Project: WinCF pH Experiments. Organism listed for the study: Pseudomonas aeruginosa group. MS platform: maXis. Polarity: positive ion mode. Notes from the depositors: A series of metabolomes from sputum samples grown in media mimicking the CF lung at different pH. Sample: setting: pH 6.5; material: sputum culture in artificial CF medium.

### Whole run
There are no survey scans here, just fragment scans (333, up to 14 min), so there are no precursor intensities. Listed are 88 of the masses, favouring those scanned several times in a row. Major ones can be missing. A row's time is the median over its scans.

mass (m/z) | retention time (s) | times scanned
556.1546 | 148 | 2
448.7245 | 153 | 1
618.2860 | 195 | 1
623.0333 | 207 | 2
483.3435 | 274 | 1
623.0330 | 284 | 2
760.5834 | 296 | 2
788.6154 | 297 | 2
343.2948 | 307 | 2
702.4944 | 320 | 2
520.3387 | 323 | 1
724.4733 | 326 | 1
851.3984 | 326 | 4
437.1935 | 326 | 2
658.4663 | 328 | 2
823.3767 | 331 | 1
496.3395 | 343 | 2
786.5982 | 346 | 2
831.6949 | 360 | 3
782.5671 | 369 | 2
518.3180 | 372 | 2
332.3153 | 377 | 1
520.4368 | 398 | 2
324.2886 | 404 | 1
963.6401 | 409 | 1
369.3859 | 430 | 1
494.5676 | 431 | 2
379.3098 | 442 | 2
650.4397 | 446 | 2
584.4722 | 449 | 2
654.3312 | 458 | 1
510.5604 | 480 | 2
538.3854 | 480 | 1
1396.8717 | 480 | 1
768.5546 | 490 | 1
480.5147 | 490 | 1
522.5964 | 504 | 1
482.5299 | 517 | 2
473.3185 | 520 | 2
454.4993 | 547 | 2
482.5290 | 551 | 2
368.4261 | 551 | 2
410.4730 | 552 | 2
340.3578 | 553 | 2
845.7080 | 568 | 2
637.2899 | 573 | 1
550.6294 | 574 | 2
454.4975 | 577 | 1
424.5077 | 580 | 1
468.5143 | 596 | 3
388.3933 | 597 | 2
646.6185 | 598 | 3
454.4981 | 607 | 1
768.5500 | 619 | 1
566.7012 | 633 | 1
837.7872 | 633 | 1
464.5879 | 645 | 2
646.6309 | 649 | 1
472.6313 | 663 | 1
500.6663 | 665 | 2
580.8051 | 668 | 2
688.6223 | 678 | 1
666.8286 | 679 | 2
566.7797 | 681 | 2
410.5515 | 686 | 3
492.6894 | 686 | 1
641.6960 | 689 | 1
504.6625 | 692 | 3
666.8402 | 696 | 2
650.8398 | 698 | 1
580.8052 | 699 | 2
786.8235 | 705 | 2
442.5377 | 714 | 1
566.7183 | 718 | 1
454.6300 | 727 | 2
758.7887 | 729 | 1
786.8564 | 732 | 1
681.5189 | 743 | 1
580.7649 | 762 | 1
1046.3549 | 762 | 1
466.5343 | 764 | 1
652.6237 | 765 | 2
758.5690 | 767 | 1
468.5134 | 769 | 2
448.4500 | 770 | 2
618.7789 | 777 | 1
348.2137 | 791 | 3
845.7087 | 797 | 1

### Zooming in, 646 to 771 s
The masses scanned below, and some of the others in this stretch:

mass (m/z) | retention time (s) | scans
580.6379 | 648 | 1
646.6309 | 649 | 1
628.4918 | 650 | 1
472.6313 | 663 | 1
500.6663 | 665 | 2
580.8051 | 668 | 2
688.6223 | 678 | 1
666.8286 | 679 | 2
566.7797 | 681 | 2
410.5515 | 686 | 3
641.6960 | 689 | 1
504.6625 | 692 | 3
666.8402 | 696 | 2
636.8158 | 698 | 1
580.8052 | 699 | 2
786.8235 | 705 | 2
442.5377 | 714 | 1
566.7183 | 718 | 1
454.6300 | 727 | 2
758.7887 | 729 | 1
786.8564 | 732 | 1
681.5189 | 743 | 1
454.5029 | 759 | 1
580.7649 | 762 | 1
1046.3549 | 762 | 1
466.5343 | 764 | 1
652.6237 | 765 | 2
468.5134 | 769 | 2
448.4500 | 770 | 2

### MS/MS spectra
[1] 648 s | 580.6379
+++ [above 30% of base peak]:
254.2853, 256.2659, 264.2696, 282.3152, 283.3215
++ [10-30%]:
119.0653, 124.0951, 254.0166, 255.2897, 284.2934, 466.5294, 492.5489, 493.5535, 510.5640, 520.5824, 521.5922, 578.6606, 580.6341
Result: Best ion formula, uncertain: C39H82NO+.

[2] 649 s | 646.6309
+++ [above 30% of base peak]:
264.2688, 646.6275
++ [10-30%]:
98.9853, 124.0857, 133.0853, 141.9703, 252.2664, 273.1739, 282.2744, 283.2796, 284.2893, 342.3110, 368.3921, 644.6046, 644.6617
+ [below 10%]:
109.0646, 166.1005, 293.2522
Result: Unknown.

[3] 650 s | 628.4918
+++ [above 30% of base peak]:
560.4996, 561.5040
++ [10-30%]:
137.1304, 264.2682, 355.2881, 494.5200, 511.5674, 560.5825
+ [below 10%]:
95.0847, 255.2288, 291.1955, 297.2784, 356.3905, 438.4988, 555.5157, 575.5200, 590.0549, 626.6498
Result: Best ion formula, uncertain: C39H66NO5+. Confidence 0.57.
Peak formulas, by exact mass: 356.3905 C23H50NO+; 355.2881 C24H37NO+•; 297.2784 C19H37O2+; 291.1955 C18H27O3+; 264.2682 C18H34N+; 95.0847 C7H11+

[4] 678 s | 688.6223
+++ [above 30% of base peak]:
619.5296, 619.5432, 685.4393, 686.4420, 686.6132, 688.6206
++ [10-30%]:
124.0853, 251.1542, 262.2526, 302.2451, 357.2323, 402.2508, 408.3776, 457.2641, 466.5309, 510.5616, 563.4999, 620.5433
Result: Best ion formula, uncertain: C42H83NNaO4+. Another ion of the same compound would help confirm this.

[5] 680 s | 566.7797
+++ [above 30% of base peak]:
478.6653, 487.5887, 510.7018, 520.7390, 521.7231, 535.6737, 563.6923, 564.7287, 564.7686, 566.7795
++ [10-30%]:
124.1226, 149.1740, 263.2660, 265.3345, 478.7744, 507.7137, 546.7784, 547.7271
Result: Mass differences fit C2H7N to 521.7231, C2H6O to 520.7390.

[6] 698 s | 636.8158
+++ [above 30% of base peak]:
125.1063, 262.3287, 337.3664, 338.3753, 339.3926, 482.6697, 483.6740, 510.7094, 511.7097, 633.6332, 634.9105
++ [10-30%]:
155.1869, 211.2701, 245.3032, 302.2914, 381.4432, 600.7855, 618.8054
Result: Mass differences fit H2O to 618.8054.

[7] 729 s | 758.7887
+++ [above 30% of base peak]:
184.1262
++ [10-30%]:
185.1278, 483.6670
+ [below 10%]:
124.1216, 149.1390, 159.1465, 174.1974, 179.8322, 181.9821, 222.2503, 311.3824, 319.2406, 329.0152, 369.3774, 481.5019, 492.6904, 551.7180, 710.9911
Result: Small ions: 174.1974 C9H24N3+, 149.1390 C5H17N4O+.

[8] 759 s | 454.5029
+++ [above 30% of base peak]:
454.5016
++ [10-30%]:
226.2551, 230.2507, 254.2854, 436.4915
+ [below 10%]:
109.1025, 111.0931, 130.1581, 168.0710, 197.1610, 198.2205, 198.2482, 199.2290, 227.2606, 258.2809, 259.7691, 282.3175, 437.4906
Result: Mass differences fit H2O to 436.4915. Small ions: 130.1581 C8H20N+.

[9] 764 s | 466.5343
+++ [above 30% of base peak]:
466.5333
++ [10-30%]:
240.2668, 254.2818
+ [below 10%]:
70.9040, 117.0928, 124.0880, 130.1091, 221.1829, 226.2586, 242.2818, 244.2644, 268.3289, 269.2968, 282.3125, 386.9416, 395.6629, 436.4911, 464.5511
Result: Best ion formula, uncertain: C32H68N+.

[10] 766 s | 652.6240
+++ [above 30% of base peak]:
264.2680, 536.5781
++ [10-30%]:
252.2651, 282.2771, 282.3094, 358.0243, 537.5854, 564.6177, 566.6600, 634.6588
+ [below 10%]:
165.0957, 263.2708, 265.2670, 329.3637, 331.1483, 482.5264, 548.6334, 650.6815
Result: Probably Cer 41:1;O3, C41H81NO4, as [M+H]+. Confidence 0.74.
Peak formulas, by exact mass: 536.5781 C36H74NO+; 482.5264 C32H68NO+; 282.2771 C18H36NO+; 264.2680 C18H34N+

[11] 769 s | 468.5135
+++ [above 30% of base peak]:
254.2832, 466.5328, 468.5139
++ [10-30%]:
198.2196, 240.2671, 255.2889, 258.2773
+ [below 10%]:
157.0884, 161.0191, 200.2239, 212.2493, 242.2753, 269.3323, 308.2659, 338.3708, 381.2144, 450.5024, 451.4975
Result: Best ion formula, uncertain: C31H66NO+. A better scan would help confirm this.

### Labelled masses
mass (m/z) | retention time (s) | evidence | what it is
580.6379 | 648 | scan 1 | tentatively C39H82NO+
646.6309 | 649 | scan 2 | unknown
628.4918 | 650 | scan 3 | tentatively C39H66NO5+
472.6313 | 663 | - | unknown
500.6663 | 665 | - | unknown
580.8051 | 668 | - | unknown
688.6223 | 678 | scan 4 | tentatively C42H83NNaO4+
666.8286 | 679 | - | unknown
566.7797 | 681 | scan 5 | unknown
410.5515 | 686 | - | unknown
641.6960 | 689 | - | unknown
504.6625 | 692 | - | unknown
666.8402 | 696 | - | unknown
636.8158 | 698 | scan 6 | unknown
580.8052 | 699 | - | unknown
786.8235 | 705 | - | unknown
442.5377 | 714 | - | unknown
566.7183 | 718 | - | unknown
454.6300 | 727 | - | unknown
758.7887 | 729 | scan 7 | unknown
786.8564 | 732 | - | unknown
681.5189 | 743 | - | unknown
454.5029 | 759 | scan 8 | unknown
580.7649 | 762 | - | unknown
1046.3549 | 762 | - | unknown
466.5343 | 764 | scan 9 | tentatively C32H68N+
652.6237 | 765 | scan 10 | likely Cer 41:1;O3, C41H81NO4 [M+H]+
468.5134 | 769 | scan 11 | tentatively C31H66NO+
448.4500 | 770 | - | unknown